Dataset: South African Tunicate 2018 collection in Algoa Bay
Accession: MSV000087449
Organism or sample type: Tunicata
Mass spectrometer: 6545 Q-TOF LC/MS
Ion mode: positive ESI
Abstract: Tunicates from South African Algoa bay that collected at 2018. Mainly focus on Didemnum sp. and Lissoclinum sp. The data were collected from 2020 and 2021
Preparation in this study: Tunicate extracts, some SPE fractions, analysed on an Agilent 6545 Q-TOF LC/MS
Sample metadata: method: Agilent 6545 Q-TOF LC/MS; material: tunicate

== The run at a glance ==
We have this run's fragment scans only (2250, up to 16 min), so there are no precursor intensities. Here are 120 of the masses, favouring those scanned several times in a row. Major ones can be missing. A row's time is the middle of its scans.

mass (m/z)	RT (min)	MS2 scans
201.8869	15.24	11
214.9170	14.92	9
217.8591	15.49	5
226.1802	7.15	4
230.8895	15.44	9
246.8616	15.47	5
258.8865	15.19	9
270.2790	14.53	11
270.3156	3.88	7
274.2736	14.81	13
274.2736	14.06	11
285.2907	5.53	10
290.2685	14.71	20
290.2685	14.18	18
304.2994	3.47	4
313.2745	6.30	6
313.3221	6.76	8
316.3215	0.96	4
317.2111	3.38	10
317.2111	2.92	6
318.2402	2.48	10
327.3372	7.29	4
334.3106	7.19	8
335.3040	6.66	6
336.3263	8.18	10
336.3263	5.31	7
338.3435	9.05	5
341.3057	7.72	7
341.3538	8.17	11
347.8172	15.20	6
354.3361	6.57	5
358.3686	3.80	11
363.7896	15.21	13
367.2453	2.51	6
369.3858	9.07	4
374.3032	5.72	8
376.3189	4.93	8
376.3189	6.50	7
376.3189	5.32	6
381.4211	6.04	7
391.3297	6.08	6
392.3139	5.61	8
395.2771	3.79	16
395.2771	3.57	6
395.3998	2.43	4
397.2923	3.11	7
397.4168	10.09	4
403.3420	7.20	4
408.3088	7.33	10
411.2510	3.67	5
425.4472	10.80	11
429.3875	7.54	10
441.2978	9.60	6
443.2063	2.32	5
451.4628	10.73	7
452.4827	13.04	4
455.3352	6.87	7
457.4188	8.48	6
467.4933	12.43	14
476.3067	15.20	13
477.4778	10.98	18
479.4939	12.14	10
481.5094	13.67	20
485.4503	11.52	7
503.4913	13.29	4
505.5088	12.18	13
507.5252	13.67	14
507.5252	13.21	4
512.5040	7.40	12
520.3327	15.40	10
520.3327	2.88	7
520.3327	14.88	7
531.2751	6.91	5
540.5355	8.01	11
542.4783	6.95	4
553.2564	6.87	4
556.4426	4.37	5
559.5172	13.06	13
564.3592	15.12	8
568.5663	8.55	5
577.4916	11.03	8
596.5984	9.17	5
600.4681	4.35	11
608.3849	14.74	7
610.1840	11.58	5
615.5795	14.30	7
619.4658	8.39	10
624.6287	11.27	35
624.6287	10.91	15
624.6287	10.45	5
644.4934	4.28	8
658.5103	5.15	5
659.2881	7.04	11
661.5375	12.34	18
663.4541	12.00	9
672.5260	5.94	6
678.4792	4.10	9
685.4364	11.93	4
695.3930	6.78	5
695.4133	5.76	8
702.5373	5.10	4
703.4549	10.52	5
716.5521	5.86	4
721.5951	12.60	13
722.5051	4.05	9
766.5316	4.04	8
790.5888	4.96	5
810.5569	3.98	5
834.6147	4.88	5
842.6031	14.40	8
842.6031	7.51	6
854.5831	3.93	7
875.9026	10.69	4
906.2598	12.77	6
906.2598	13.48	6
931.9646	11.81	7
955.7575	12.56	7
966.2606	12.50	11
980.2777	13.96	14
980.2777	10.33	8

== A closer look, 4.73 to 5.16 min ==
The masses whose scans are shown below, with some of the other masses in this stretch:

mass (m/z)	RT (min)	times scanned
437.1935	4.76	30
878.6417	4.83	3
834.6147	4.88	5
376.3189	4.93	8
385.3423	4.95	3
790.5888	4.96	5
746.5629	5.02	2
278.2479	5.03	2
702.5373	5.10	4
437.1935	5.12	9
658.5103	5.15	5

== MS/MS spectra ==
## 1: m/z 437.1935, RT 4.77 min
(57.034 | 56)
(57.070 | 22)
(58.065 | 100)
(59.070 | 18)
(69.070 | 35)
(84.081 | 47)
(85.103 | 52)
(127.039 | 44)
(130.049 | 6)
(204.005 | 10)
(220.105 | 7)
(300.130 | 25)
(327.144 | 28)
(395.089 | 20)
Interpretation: Fragments with one fitting formula: 130.049 C5H8NO3+, 84.081 C5H10N+, 69.070 C5H9+, 58.065 C3H8N+, 57.070 C4H9+, 57.034 C3H5O+.

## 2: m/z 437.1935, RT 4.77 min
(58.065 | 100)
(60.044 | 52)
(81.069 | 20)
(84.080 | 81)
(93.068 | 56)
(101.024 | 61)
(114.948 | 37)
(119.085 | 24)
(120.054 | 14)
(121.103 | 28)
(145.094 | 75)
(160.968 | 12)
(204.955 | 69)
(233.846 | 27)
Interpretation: Fragments with one fitting formula: 119.085 C9H11+, 101.024 C4H5O3+, 60.044 C2H6NO+, 58.065 C3H8N+.

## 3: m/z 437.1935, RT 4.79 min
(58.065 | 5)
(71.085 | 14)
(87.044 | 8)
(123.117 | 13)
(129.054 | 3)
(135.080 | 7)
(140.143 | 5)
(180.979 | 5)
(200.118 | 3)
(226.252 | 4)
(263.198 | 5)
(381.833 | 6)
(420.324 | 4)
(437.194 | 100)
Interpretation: Ion formula probably C24H30NaO6+. This scan alone may not settle the call.
Structure candidates for C24H30O6 [M+Na]+, most likely first:
- Eplerenone, COC(=O)C1CC2=CC(=O)CCC2(C)C23OC2CC2(C)C(CCC24CCC(=O)O4)C13, p=0.13
- something else, p=0.87
Peak assignments:
- 437.194 precursor
- 200.118 C12H17NaO+•
- 135.080 C9H11O+
- 129.054 C6H9O3+
- 123.117 C9H15+
- 87.044 C4H7O2+
- 71.085 C5H11+

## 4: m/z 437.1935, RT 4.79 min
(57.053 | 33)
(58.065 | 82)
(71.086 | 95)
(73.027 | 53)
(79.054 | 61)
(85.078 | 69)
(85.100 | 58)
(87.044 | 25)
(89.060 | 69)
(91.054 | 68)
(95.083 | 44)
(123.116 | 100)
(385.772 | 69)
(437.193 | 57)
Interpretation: Ion formula probably C24H30NaO6+. This scan alone may not settle the call.
Structure candidates for C24H30O6 [M+Na]+, most likely first:
- Eplerenone, COC(=O)C1CC2=CC(=O)CCC2(C)C23OC2CC2(C)C(CCC24CCC(=O)O4)C13, p=0.13
- something else, p=0.87
Peak assignments:
- 437.193 precursor
- 123.116 C9H15+
- 91.054 C7H7+
- 87.044 C4H7O2+
- 79.054 C6H7+
- 73.027 C3H5O2+
- 71.086 C5H11+

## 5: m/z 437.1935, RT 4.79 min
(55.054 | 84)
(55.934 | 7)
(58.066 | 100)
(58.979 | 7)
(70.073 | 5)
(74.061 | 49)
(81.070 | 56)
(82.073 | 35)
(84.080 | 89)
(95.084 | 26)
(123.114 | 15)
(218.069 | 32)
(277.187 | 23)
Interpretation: Fragments with one fitting formula: 84.080 C5H10N+, 81.070 C6H9+, 74.061 C3H8NO+, 58.066 C3H8N+, 55.054 C4H7+.

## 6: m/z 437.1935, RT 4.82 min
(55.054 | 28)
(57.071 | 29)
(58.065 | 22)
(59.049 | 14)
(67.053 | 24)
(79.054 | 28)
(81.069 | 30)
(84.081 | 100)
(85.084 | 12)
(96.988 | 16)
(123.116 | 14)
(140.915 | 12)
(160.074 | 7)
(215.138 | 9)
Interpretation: Fragments with one fitting formula: 84.081 C5H10N+, 79.054 C6H7+, 59.049 C3H7O+, 58.065 C3H8N+, 57.071 C4H9+, 55.054 C4H7+.

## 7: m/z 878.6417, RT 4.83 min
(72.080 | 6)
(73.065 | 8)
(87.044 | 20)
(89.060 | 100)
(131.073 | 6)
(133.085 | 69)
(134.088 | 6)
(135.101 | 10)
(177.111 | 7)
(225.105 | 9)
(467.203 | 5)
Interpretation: Ion formula probably C43H92NO16+.
Structure candidates for C43H88O16 [M+NH4]+, most likely first:
- CCCCCCCCCCCCCOCCOCCOCCOCCOCCOCCOCCOCCOCCOCCOCCOCCOCCOCCOCCO, p=0.34
- something else, p=0.66
Peak assignments:
- 135.101 C6H15O3+
- 133.085 C6H13O3+
- 89.060 C4H9O2+
- 87.044 C4H7O2+
- 73.065 C4H9O+

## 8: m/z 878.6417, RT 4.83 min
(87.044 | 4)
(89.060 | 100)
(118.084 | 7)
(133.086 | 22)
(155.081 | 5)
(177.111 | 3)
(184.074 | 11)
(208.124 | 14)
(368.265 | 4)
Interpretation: Ion formula probably C43H92NO16+.
Structure candidates for C43H88O16 [M+NH4]+, most likely first:
- CCCCCCCCCCCCCOCCOCCOCCOCCOCCOCCOCCOCCOCCOCCOCCOCCOCCOCCOCCO, p=0.34
- something else, p=0.66
Peak assignments:
- 208.124 C16H16+•
- 133.086 C6H13O3+
- 89.060 C4H9O2+
- 87.044 C4H7O2+

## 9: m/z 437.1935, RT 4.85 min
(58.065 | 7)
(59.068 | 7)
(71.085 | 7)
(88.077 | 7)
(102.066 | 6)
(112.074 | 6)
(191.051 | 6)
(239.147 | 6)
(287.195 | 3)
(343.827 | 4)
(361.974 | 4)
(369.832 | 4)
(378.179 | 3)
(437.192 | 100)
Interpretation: Ion formula probably C24H30NaO6+. This scan alone may not settle the call.

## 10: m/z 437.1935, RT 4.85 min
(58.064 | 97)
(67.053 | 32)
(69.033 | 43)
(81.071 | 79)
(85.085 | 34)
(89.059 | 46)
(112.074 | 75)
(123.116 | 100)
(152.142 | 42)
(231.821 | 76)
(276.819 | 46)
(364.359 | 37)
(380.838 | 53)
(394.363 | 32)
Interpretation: Ion formula probably C24H30NaO6+. This scan alone may not settle the call.

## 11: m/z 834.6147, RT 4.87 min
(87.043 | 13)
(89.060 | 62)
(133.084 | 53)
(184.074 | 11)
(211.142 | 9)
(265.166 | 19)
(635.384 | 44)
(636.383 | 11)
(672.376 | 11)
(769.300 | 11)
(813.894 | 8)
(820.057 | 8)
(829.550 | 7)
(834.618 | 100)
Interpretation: Likely formula C41H84O15 ([M+NH4]+, ion C41H88NO15+). Likely class: Organooxygen compounds. This scan alone may not settle the call.
Structure candidates for C41H84O15 [M+NH4]+, most likely first:
- CCCCCCCCCCCCCOCCOCCOCCOCCOCCOCCOCCOCCOCCOCCOCCOCCOCCOCCO, p=0.22
- CC(C)CCCCCCCCCCOCCOCCOCCOCCOCCOCCOCCOCCOCCOCCOCCOCCOCCOCCO, p=0.05
- something else, p=0.73
Peak assignments:
- 834.618 precursor
- 636.383 C27H58NO15+ loss of C14H30
- 635.384 C28H59O15+ loss of C13H29N
- 265.166 C12H25O6+
- 89.060 C4H9O2+
- 87.043 C4H7O2+

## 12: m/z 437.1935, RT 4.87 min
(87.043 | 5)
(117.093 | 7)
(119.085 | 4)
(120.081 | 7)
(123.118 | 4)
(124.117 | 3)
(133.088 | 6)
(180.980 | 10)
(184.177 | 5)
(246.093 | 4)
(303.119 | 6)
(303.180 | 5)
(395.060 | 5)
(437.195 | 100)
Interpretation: Fragments with one fitting formula: 120.081 C8H10N+, 119.085 C9H11+.

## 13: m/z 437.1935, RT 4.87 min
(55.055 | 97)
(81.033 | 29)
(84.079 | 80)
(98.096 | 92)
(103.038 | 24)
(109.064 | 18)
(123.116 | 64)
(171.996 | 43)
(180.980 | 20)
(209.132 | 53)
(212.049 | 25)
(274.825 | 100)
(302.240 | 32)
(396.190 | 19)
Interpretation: Ion formula probably C24H30NaO6+. This scan alone may not settle the call.

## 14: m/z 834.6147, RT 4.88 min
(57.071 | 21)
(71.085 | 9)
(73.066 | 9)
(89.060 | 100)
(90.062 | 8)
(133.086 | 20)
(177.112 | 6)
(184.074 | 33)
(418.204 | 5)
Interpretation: Fragments with one fitting formula: 133.086 C6H13O3+, 89.060 C4H9O2+, 73.066 C4H9O+, 71.085 C5H11+, 57.071 C4H9+.

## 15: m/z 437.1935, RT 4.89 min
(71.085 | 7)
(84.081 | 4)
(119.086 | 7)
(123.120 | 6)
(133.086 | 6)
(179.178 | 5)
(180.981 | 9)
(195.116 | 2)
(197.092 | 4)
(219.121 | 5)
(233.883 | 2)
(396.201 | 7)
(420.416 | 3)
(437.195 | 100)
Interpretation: Fragments with one fitting formula: 133.086 C6H13O3+, 119.086 C9H11+, 84.081 C5H10N+, 71.085 C5H11+.

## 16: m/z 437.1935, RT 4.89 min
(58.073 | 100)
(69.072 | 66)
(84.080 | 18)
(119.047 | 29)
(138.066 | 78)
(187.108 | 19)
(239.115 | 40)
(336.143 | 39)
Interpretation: Fragments with one fitting formula: 138.066 C6H8N3O+, 84.080 C5H10N+.

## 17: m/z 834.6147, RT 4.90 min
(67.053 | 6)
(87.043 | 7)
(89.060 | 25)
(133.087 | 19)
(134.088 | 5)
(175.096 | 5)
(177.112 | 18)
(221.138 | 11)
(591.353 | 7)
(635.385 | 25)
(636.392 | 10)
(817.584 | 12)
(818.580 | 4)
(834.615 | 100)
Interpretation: Likely formula C41H84O15 ([M+NH4]+, ion C41H88NO15+). Likely class: Organooxygen compounds. This scan alone may not settle the call.
Structure candidates for C41H84O15 [M+NH4]+, most likely first:
- CCCCCCCCCCCCCOCCOCCOCCOCCOCCOCCOCCOCCOCCOCCOCCOCCOCCOCCO, p=0.22
- CC(C)CCCCCCCCCCOCCOCCOCCOCCOCCOCCOCCOCCOCCOCCOCCOCCOCCOCCO, p=0.05
- something else, p=0.73
Peak assignments:
- 834.615 precursor
- 818.580 C40H84NO15+ loss of CH4
- 635.385 C28H59O15+ loss of C13H29N
- 221.138 C10H21O5+
- 177.112 C8H17O4+
- 175.096 C8H15O4+
- 133.087 C6H13O3+
- 89.060 C4H9O2+

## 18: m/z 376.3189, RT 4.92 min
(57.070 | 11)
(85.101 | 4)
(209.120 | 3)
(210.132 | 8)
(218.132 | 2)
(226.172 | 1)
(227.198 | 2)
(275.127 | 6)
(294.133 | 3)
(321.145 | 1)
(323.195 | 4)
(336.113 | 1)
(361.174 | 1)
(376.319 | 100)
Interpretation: Fragments with one fitting formula: 85.101 C6H13+, 57.070 C4H9+.

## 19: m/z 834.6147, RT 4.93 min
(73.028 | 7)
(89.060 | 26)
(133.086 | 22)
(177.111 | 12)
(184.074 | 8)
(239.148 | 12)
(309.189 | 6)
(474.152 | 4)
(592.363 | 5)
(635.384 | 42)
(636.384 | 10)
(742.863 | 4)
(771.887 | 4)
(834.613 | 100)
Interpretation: Ion formula probably C41H88NO15+. Likely class: Organooxygen compounds. This scan alone may not settle the call.
Peak assignments:
- 834.613 precursor
- 636.384 C27H58NO15+ loss of C14H30
- 635.384 C28H59O15+ loss of C13H29N
- 239.148 C10H23O6+
- 133.086 C6H13O3+
- 89.060 C4H9O2+
- 73.028 C3H5O2+

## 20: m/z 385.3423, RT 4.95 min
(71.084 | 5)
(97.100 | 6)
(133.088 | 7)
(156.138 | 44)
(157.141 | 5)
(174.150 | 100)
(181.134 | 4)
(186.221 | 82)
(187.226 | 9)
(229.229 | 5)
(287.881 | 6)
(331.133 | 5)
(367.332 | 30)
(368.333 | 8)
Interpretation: Likely formula C22H44N2O3 ([M+H]+, ion C22H45N2O3+).
Structure candidates for C22H44N2O3 [M+H]+, most likely first:
- CCCCCCCCCCCCNC(=O)NCCCCCCCCC(=O)O (in silico), p=0.12
- something else, p=0.88
Peak assignments:
- 367.332 C22H43N2O2+ loss of H2O
- 186.221 C12H28N+ loss of C10H17NO3
- 181.134 C10H17N2O+
- 174.150 C9H20NO2+
- 156.138 C9H18NO+

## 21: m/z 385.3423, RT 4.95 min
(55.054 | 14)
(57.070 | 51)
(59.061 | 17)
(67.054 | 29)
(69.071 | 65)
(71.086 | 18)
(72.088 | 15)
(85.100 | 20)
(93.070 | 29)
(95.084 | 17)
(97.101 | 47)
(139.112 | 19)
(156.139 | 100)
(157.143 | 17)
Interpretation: Ion formula probably C22H45N2O3+. This scan alone may not settle the call.
Peak assignments:
- 156.139 C9H18NO+
- 139.112 C9H15O+
- 97.101 C7H13+
- 93.070 C7H9+
- 71.086 C5H11+
- 69.071 C5H9+
- 67.054 C5H7+
- 59.061 C2H7N2+
- 57.070 C4H9+
- 55.054 C4H7+

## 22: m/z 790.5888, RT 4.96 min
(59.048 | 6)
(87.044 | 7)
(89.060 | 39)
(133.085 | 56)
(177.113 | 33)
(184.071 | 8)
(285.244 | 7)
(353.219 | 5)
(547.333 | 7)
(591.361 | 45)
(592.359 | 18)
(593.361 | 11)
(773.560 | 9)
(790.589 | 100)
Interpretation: Likely formula C39H80O14 ([M+NH4]+, ion C39H84NO14+). Likely class: Organooxygen compounds.
Peak assignments:
- 790.589 precursor
- 773.560 C39H81O14+ loss of NH3
- 591.361 C26H55O14+ loss of C13H29N
- 547.333 C24H51O13+
- 353.219 C16H33O8+
- 285.244 C20H31N+•
- 177.113 C8H17O4+
- 133.085 C6H13O3+
- 89.060 C4H9O2+
- 87.044 C4H7O2+

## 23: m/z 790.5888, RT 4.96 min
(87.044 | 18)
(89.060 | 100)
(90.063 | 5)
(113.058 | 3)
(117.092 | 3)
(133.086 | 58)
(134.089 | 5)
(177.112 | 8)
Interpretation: Ion formula probably C39H84NO14+.
Structure candidates for C39H80O14 [M+NH4]+, most likely first:
- CCCCCCCCCCCCCOCCOCCOCCOCCOCCOCCOCCOCCOCCOCCOCCOCCOCCO, p=0.47
- something else, p=0.53
Peak assignments:
- 177.112 C8H17O4+
- 133.086 C6H13O3+
- 89.060 C4H9O2+
- 87.044 C4H7O2+

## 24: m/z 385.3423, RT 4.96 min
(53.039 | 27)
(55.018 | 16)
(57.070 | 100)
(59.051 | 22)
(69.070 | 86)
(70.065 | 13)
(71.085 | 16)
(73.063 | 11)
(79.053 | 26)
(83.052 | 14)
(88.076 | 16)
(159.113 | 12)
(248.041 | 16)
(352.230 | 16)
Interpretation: Ion formula probably C22H45N2O3+.
Peak assignments:
- 159.113 C7H15N2O2+
- 88.076 C4H10NO+
- 71.085 C5H11+
- 70.065 C4H8N+
- 69.070 C5H9+
- 57.070 C4H9+
- 55.018 C3H3O+
- 53.039 C4H5+

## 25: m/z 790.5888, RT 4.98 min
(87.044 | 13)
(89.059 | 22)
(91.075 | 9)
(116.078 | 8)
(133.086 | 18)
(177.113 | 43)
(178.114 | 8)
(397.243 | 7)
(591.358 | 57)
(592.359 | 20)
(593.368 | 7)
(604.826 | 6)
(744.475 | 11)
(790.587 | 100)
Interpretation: Likely formula C39H80O14 ([M+NH4]+, ion C39H84NO14+). Likely class: Organooxygen compounds. This scan alone may not settle the call.
Structure candidates for C39H80O14 [M+NH4]+, most likely first:
- CCCCCCCCCCCCCOCCOCCOCCOCCOCCOCCOCCOCCOCCOCCOCCOCCOCCO, p=0.22
- CCCCCCCCCCCC(C)OCCOCCOCCOCCOCCOCCOCCOCCOCCOCCOCCOCCOCCO (in silico), p=0.03
- CC(C)CCCCCCCCCCOCCOCCOCCOCCOCCOCCOCCOCCOCCOCCOCCOCCOCCO, p=0.03
- something else, p=0.72
Peak assignments:
- 790.587 precursor
- 591.358 C26H55O14+ loss of C13H29N
- 397.243 C18H37O9+
- 177.113 C8H17O4+
- 133.086 C6H13O3+
- 91.075 C4H11O2+
- 89.059 C4H9O2+
- 87.044 C4H7O2+

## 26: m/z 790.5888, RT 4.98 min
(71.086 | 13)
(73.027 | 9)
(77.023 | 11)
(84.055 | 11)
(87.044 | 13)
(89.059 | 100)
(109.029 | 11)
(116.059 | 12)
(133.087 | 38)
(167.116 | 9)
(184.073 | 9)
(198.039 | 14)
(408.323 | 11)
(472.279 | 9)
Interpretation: Ion formula probably C39H84NO14+.
Peak assignments:
- 408.323 C25H44O4+•
- 133.087 C6H13O3+
- 109.029 C6H5O2+
- 89.059 C4H9O2+
- 87.044 C4H7O2+
- 77.023 C2H5O3+
- 71.086 C5H11+

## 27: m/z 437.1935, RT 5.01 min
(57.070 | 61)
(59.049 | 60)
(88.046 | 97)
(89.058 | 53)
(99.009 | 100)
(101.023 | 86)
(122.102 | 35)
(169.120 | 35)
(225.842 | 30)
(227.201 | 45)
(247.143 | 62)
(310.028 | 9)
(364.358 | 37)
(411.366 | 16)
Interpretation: Ion formula probably C24H30NaO6+. This scan alone may not settle the call.

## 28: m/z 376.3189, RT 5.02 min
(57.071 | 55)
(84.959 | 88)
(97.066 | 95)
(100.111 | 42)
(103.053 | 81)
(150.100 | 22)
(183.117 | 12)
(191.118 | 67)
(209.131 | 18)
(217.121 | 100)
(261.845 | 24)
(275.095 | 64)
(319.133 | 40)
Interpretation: Fragments with one fitting formula: 103.053 C8H7+, 97.066 C6H9O+, 57.071 C4H9+.

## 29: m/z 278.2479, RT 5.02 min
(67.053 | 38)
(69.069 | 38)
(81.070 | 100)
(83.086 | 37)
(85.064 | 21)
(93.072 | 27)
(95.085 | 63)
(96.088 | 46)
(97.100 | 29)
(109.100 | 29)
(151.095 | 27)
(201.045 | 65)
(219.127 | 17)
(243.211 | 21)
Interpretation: Ion formula probably C18H32NO+.

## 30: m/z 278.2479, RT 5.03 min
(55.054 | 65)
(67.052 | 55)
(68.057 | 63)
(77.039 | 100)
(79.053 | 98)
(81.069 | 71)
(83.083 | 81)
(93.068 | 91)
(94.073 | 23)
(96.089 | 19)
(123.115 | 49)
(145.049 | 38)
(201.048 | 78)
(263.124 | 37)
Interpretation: Ion formula probably C18H32NO+. Some main peaks are unassigned, so the spectrum may be mixed.

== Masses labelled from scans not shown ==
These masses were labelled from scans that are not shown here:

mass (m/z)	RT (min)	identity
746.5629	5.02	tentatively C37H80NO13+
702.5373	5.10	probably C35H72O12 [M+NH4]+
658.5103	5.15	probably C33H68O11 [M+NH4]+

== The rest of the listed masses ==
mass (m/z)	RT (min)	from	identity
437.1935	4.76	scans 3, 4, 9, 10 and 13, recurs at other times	tentatively C24H30NaO6+ (perhaps background, or a peak's tail)
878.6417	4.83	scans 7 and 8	tentatively C43H92NO16+
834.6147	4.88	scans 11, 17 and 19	probably C41H84O15 [M+NH4]+
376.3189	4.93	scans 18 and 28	unlabelled
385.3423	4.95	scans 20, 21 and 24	probably C22H44N2O3 [M+H]+
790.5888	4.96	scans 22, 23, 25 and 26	probably C39H80O14 [M+NH4]+
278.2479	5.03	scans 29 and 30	tentatively C18H32NO+
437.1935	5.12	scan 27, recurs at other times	tentatively C24H30NaO6+ (perhaps background, or a peak's tail)